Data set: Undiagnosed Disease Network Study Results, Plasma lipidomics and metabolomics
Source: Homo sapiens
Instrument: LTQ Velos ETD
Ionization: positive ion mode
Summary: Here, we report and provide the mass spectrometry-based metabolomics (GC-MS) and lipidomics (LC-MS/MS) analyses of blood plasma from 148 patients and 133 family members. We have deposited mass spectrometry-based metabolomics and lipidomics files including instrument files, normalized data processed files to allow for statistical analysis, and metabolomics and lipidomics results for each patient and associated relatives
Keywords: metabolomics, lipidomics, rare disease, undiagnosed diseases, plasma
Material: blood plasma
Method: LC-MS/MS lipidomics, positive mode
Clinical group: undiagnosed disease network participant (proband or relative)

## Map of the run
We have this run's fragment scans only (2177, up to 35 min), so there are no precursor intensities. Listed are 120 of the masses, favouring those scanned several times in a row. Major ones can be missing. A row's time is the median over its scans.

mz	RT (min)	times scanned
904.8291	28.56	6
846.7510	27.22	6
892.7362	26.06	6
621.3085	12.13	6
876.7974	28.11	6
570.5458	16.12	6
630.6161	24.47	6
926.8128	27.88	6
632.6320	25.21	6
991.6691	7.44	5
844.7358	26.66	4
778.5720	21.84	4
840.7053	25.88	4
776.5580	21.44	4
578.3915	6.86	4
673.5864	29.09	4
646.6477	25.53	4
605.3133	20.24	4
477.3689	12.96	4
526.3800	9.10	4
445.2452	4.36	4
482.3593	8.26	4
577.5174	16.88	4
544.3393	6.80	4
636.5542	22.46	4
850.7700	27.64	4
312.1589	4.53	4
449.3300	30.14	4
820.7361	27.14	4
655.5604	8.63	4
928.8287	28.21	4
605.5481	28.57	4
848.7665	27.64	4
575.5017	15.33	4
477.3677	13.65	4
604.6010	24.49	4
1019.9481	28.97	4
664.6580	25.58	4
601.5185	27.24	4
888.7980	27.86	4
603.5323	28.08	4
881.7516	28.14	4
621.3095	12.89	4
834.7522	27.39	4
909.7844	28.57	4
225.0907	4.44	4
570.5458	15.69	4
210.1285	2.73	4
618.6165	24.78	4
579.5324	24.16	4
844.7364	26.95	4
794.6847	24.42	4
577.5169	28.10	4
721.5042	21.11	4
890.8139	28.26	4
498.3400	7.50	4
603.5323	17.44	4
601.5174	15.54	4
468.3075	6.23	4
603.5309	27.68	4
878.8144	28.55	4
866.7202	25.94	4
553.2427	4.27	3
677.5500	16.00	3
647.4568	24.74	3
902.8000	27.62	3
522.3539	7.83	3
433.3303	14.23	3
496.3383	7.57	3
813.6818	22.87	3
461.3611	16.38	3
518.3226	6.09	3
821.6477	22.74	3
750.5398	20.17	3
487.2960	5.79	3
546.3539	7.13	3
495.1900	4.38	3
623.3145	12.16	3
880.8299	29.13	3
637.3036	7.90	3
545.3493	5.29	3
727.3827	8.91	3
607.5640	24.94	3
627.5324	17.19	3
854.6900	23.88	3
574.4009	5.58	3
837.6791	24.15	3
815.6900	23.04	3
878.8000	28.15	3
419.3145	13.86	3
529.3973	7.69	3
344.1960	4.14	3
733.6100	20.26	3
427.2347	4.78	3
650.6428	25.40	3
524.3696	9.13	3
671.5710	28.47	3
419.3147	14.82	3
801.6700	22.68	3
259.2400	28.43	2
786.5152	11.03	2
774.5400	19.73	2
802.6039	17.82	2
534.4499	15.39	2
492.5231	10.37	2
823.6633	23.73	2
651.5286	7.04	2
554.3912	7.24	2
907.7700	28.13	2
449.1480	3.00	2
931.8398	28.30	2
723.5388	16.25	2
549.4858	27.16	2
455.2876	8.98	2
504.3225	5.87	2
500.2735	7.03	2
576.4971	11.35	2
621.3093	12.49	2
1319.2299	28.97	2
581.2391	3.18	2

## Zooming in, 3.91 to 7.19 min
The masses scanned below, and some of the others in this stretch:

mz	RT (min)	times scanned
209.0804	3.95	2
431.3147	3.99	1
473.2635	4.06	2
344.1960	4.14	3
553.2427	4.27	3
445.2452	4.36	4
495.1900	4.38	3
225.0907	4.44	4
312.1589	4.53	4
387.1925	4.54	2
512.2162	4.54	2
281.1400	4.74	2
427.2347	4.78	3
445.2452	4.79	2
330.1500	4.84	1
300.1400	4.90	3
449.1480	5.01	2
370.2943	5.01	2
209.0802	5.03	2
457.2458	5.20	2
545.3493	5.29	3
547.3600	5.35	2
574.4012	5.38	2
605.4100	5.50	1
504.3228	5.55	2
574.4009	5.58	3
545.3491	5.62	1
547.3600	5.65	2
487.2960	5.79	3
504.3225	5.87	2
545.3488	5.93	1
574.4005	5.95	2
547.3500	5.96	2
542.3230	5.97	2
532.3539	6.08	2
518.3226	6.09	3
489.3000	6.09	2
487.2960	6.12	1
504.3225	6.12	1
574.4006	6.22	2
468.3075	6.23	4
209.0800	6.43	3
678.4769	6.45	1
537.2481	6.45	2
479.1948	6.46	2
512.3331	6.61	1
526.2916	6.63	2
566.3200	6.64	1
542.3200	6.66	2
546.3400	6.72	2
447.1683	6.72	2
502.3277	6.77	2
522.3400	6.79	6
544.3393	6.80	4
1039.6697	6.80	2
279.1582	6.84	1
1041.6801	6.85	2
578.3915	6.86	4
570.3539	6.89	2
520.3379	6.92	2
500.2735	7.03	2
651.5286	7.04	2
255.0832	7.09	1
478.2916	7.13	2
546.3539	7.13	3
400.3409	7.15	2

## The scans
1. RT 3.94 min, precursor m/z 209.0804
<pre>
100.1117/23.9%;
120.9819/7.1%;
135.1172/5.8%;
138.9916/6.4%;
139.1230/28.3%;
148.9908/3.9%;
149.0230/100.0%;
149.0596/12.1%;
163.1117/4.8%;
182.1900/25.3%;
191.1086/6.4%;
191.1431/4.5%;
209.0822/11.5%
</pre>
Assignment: Ion formula probably C11H13O4+.
Peak formulas, by exact mass:
- 149.0230 C8H5O3+ (C3H8O lost)
- 149.0596 C9H9O2+ (C2H4O2 lost)
- 209.0822 precursor

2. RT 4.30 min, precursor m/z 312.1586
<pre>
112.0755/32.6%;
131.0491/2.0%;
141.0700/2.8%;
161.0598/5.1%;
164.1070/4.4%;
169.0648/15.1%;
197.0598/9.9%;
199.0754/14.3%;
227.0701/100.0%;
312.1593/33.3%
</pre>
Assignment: Likely Piperettine, O=C(C=CC=CC=Cc1ccc2c(c1)OCO2)N1CCCCC1 (C19H21NO3, [M+H]+). Class: Benzodioxoles.
Peak formulas, by exact mass:
- 112.0755 C6H10NO+ (*C(=O)N1CCCCC1)
- 161.0598 C10H9O2+ (C9H13NO lost)
- 164.1070 C10H14NO+ (*C=CC=CC(=O)N1CCCCC1)
- 169.0648 C12H9O+ (C7H13NO2 lost)
- 197.0598 C13H9O2+ (C6H13NO lost)
- 199.0754 C13H11O2+ (*C=CC=CC=Cc1ccc2c(c1)OCO2)
- 227.0701 C14H11O3+ (*C(=O)C=CC=CC=Cc1ccc2c(c1)OCO2)
- 312.1593 precursor
Chance of each structure for C19H21NO3 [M+H]+:
- Piperettine, O=C(C=CC=CC=Cc1ccc2c(c1)OCO2)N1CCCCC1: 71%
- other: 29%

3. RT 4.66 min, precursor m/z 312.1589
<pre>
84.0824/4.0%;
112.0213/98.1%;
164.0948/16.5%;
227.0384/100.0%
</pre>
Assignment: Composition C19H22NO3+; not identified further. This scan alone may not settle the call. Some main peaks are unassigned, so the spectrum may be mixed.

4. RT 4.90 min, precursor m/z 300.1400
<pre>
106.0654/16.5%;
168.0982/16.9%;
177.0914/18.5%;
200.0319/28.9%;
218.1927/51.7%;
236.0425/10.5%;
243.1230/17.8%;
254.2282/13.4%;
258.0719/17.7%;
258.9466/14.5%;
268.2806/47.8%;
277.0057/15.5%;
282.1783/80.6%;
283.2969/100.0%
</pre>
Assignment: Losses from the precursor: C5H8O4 to 168.0982. Low-mass fragments fit 106.0654 C7H8N+.

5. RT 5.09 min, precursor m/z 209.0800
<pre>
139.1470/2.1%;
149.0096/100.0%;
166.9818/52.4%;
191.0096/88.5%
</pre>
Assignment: Likely calcium adduct ion: CaC5H17N2O4+. This scan alone may not settle the call.

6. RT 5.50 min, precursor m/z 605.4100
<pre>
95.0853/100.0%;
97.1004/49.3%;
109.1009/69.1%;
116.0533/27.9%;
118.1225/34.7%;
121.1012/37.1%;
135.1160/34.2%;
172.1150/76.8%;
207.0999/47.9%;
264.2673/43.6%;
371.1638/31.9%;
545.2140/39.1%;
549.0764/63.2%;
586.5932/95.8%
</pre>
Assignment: Low-mass fragments fit 135.1160 C10H15+, 121.1012 C9H13+, 118.1225 C6H16NO+, 109.1009 C8H13+, 97.1004 C7H13+, 95.0853 C7H11+.

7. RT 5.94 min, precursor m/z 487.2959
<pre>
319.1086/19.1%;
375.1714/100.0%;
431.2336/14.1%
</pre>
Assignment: Tentatively CC(C)(C)c1cc2c(c(C(C)(C)C)c1)OP(=O)(O)Oc1c(cc(C(C)(C)C)cc1C(C)(C)C)C2 (C29H43O4P, [M+H]+). Class: Organic phosphoric acids and derivatives.
Peak formulas, by exact mass:
- 319.1086 C17H20O4P+ (C12H24 lost)
- 375.1714 C21H28O4P+ (C8H16 lost)
- 431.2336 C25H36O4P+ (C4H8 lost)
Chance of each structure for C29H43O4P [M+H]+:
- CC(C)(C)c1cc2c(c(C(C)(C)C)c1)OP(=O)(O)Oc1c(cc(C(C)(C)C)cc1C(C)(C)C)C2: 54%
- CC(C)(C)c1ccc2c(C(C)(C)C)c1Cc1c(C(C)(C)C)ccc(c1C(C)(C)C)OP(=O)(O)O2: 4%
- COP1(=O)Oc2c(cc(C(C)(C)C)cc2C(C)(C)C)-c2cc(C(C)(C)C)cc(C(C)(C)C)c2O1: 4%
- CC(C)(C)c1cc2c(c(C(C)(C)C)c1)Cc1c(cc(C(C)(C)C)cc1C(C)(C)C)OP(=O)(O)O2: 4%
- other: 34%

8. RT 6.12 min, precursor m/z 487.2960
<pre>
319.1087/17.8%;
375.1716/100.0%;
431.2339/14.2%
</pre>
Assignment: Tentatively CC(C)(C)c1cc2c(c(C(C)(C)C)c1)OP(=O)(O)Oc1c(cc(C(C)(C)C)cc1C(C)(C)C)C2 (C29H43O4P, [M+H]+). Class: Organic phosphoric acids and derivatives.
Peak formulas, by exact mass:
- 319.1087 C17H20O4P+ (C12H24 lost)
- 375.1716 C21H28O4P+ (C8H16 lost)
- 431.2339 C25H36O4P+ (C4H8 lost)
Chance of each structure for C29H43O4P [M+H]+:
- CC(C)(C)c1cc2c(c(C(C)(C)C)c1)OP(=O)(O)Oc1c(cc(C(C)(C)C)cc1C(C)(C)C)C2: 54%
- CC(C)(C)c1ccc2c(C(C)(C)C)c1Cc1c(C(C)(C)C)ccc(c1C(C)(C)C)OP(=O)(O)O2: 4%
- COP1(=O)Oc2c(cc(C(C)(C)C)cc2C(C)(C)C)-c2cc(C(C)(C)C)cc(C(C)(C)C)c2O1: 4%
- CC(C)(C)c1cc2c(c(C(C)(C)C)c1)Cc1c(cc(C(C)(C)C)cc1C(C)(C)C)OP(=O)(O)O2: 4%
- other: 34%

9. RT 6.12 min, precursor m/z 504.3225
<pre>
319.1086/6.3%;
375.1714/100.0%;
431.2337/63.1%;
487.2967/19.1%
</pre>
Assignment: Appears at about the same time as scan 8, and the two masses fit one molecule, C29H43O4P, as [M+H]+ there and [M+NH4]+ here. That would make the ion C29H47NO4P+.
Peak formulas, by exact mass:
- 319.1086 C17H20O4P+ (C12H27N lost)
- 375.1714 C21H28O4P+ (C8H19N lost)
- 431.2337 C25H36O4P+ (C4H11N lost)
- 487.2967 C29H44O4P+ (NH3 lost)
Chance of each structure for C29H43O4P [M+NH4]+:
- CC(C)(C)c1cc2c(c(C(C)(C)C)c1)OP(=O)(O)Oc1c(cc(C(C)(C)C)cc1C(C)(C)C)C2: 47%
- other: 53%

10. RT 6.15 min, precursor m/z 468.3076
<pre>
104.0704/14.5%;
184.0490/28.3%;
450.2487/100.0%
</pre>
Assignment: Ion formula probably C22H47NO7P+. This scan alone may not settle the call. Some main peaks are unassigned, so the spectrum may be mixed.

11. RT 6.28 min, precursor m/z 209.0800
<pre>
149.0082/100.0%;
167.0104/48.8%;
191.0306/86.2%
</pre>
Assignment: Ion formula probably C11H13O4+. This scan alone may not settle the call. Some main peaks are unassigned, so the spectrum may be mixed.

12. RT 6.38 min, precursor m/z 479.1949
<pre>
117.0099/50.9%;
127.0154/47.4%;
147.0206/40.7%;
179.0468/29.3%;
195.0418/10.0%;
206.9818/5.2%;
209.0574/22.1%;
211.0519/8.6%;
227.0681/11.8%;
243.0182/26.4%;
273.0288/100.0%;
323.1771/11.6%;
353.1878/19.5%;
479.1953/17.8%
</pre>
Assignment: C21H37O8P2+; most likely C21H36O8P2 as [M+H]+. No structure assigned.
Peak formulas, by exact mass:
- 127.0154 C2H8O4P+
- 147.0206 C5H8O3P+
- 179.0468 C6H12O4P+
- 195.0418 C6H12O5P+
- 206.9818 C2H9O7P2+
- 209.0574 C7H14O5P+
- 211.0519 C10H12O3P+
- 243.0182 C6H13O6P2+
- 273.0288 C7H15O7P2+
- 323.1771 C18H28O3P+ (C3H9O5P lost)
- 353.1878 C19H30O4P+ (C2H7O4P lost)
- 479.1953 precursor
Chance of each structure for C21H36O8P2 [M+H]+:
- COP(=O)(OC)OCC1(CO)COP(Oc2ccc(C(C)(C)C)cc2C(C)(C)C)OC1 (in silico): 13%
- other: 87%

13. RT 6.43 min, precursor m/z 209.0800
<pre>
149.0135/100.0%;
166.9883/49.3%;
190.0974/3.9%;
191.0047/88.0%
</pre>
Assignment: Ion formula probably C11H13O4+. Some main peaks are unassigned, so the spectrum may be mixed.

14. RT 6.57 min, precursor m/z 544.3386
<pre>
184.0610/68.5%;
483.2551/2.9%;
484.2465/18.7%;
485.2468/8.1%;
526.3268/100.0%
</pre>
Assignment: Ion formula probably C28H51NO7P+. This scan alone may not settle the call.
Peak formulas, by exact mass:
- 184.0610 C8H10NO4+
- 526.3268 C28H49NO6P+ (H2O lost)

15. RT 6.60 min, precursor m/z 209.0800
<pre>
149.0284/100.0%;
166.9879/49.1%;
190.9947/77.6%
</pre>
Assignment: Ion formula probably C11H13O4+. This scan alone may not settle the call. Some main peaks are unassigned, so the spectrum may be mixed.

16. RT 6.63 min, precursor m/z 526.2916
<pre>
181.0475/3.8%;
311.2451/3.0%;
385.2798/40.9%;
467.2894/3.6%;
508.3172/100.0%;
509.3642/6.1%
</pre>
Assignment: Ion formula probably C27H45NO7P+. This scan alone may not settle the call.

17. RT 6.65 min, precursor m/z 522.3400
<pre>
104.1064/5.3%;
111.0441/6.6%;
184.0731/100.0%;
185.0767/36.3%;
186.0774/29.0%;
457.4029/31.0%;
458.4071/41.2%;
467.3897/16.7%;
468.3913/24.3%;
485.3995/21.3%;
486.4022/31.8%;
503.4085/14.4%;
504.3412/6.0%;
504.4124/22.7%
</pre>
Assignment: Low-mass fragments fit 111.0441 C6H7O2+, 104.1064 C5H14NO+.

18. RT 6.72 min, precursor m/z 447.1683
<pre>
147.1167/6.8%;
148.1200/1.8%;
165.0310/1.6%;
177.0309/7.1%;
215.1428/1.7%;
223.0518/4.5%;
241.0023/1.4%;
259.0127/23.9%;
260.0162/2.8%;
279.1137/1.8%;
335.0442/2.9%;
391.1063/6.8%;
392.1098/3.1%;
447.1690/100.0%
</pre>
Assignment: Losses from the precursor: C4H8 to 391.1063. Low-mass fragments fit 147.1167 C11H15+.

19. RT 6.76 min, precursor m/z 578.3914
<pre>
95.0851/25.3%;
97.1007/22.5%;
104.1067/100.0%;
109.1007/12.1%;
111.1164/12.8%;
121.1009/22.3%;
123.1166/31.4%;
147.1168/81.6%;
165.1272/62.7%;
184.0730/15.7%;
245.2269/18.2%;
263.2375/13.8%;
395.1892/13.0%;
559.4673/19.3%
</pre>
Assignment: Low-mass fragments fit 165.1272 C11H17O+, 147.1168 C11H15+, 123.1166 C9H15+, 121.1009 C9H13+, 111.1164 C8H15+, 109.1007 C8H13+, 104.1067 C5H14NO+, 97.1007 C7H13+, 95.0851 C7H11+. Often a marker: 104.1067 (choline); isomers are possible.

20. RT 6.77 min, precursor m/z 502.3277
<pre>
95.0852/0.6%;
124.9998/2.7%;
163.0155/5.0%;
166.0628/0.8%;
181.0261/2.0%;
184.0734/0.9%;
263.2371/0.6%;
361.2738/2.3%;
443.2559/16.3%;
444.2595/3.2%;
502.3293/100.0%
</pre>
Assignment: Ion formula probably C26H49NO6P+.
Peak formulas, by exact mass:
- 124.9998 C2H6O4P+
- 163.0155 C5H8O4P+
- 166.0628 C5H13NO3P+
- 181.0261 C5H10O5P+
- 184.0734 C5H15NO4P+
- 361.2738 C23H37O3+
- 443.2559 C23H40O6P+ (C3H9N lost)
- 502.3293 precursor

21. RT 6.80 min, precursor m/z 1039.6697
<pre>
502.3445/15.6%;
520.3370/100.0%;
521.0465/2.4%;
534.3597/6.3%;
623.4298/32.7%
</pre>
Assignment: Ion formula probably C52H101N2O14P2+. This scan alone may not settle the call. Some main peaks are unassigned, so the spectrum may be mixed.

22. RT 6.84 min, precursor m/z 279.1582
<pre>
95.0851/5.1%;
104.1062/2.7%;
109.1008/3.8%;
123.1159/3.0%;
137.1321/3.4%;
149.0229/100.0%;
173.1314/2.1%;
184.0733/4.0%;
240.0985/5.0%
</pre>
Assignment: [M+H]+ of C16H22O4; a weak lead is Dibutyl phthalate, CCCCOC(=O)c1ccccc1C(=O)OCCCC or something close to it. Class: Benzene and substituted derivatives.
Peak formulas, by exact mass:
- 95.0851 C7H11+ (C9H12O4 lost)
- 149.0229 C8H5O3+ (C8H18O lost)

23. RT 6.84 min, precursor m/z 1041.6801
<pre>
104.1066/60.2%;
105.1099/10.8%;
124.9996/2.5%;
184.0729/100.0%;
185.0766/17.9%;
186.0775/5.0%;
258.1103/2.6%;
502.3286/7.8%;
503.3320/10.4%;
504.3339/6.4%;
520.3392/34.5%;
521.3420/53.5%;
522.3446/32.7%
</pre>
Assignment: Ion formula probably C52H101N2O14P2+. What was isolated is the M+2 isotope of that ion.

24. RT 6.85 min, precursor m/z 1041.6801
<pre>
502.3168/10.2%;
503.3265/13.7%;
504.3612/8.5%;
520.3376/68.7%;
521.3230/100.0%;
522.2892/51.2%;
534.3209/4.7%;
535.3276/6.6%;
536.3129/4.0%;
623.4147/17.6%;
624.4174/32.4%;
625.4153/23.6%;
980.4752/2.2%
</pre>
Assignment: Ion formula probably C52H101N2O14P2+. What was isolated is the M+2 isotope of that ion.

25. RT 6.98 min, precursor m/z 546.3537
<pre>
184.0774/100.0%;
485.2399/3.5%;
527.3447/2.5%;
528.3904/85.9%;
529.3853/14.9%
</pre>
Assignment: Composition C28H53NO7P+; not identified further. This scan alone may not settle the call. Some main peaks are unassigned, so the spectrum may be mixed.

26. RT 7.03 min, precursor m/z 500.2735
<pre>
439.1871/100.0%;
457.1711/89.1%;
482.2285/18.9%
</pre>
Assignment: Composition C23H44NNaO7P+; not identified further. This scan alone may not settle the call. Some main peaks are unassigned, so the spectrum may be mixed.

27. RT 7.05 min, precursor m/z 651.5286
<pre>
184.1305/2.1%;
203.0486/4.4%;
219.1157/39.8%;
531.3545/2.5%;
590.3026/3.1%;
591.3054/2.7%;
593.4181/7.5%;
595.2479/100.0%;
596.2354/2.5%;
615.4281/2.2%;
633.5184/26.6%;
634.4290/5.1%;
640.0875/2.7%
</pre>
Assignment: Ion formula probably C38H71N2O6+. Some main peaks are unassigned, so the spectrum may be mixed.

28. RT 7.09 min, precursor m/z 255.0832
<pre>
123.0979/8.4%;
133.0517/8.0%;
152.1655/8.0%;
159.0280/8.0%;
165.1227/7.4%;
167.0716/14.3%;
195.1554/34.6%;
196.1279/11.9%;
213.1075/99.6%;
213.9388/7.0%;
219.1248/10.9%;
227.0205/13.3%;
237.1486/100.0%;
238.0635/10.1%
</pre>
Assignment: No confident match or formula.

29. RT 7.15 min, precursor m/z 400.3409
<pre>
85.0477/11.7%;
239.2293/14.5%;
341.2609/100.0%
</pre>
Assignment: Composition C23H46NO4+; not identified further. Some main peaks are unassigned, so the spectrum may be mixed.

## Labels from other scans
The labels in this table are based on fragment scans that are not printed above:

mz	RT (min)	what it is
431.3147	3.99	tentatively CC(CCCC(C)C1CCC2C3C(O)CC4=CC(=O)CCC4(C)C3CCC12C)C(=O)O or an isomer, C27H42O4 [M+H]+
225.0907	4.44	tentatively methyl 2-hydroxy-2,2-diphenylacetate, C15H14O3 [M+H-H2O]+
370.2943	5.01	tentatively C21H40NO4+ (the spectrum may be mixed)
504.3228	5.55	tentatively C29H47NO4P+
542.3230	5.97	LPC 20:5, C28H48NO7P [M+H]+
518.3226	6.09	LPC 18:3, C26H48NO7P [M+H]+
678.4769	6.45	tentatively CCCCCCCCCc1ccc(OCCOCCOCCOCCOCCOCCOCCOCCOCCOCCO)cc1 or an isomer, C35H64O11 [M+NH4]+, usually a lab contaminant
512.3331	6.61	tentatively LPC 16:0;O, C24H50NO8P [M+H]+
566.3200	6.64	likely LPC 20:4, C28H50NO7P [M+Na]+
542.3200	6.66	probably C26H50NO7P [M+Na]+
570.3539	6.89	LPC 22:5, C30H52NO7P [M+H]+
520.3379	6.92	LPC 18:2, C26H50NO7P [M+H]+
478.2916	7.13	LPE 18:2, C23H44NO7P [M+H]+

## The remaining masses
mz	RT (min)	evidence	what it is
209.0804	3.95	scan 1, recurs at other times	tentatively C11H13O4+ (perhaps background, or a peak's tail)
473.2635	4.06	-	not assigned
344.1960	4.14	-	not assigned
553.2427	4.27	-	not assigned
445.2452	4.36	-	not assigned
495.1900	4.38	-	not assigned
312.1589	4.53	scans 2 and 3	likely Piperettine, C19H21NO3 [M+H]+
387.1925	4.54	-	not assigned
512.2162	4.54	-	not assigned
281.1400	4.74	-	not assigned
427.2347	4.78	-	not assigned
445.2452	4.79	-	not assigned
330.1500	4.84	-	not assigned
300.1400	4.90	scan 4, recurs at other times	not assigned (perhaps background, or a peak's tail)
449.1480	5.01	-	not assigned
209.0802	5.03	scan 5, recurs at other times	probably a calcium adduct ion (perhaps background, or a peak's tail)
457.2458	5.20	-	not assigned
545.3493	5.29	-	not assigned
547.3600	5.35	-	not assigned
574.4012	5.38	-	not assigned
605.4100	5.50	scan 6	not assigned
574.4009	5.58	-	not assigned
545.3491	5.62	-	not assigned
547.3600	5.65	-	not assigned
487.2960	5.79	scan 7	tentatively CC(C)(C)c1cc2c(c(C(C)(C)C)c1)OP(=O)(O)Oc1c(cc(C(C)(C)C)cc1C(C)(C)C)C2, C29H43O4P [M+H]+, usually a lab contaminant
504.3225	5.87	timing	probably [M+NH4]+ of the molecule that gives 487.2960 (C29H43O4P), usually a lab contaminant
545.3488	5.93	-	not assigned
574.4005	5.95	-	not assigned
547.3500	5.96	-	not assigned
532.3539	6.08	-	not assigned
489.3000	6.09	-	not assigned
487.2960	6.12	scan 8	tentatively CC(C)(C)c1cc2c(c(C(C)(C)C)c1)OP(=O)(O)Oc1c(cc(C(C)(C)C)cc1C(C)(C)C)C2, C29H43O4P [M+H]+, usually a lab contaminant
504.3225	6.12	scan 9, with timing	probably [M+NH4]+ of the molecule that gives 487.2960 (C29H43O4P), usually a lab contaminant
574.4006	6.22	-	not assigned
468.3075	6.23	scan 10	tentatively C22H47NO7P+ (the spectrum may be mixed)
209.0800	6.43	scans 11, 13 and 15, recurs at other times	tentatively C11H13O4+ (the spectrum may be mixed) (perhaps background, or a peak's tail)
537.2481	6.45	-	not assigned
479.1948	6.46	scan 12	probably C21H36O8P2 [M+H]+
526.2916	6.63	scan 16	tentatively C27H45NO7P+
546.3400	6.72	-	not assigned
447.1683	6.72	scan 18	not assigned
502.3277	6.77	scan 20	tentatively C26H49NO6P+
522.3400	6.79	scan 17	not assigned
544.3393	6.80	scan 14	tentatively C28H51NO7P+
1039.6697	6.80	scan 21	tentatively C52H101N2O14P2+ (the spectrum may be mixed)
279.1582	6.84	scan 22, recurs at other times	tentatively Dibutyl phthalate or an isomer, C16H22O4 [M+H]+, usually a lab contaminant (perhaps background, or a peak's tail)
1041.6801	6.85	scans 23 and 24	perhaps an isotope peak of C52H101N2O14P2+
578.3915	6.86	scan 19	not assigned
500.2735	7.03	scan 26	probably C23H44NNaO7P+ (the spectrum may be mixed)
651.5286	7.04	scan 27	tentatively C38H71N2O6+ (the spectrum may be mixed)
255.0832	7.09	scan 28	not assigned
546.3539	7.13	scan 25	probably C28H53NO7P+ (the spectrum may be mixed)
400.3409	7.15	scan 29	probably C23H46NO4+ (the spectrum may be mixed)

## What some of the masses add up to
- At 5.79 min, 2 masses probably come from one molecule, tentatively CC(C)(C)c1cc2c(c(C(C)(C)C)c1)OP(=O)(O)Oc1c(cc(C(C)(C)C)cc1C(C)(C)C)C2 (C29H43O4P), usually a lab contaminant: 487.2960 [M+H]+ and 504.3225 [M+NH4]+.
- At 6.12 min, 2 masses probably come from one molecule, tentatively CC(C)(C)c1cc2c(c(C(C)(C)C)c1)OP(=O)(O)Oc1c(cc(C(C)(C)C)cc1C(C)(C)C)C2 (C29H43O4P), usually a lab contaminant: 487.2960 [M+H]+ and 504.3225 [M+NH4]+.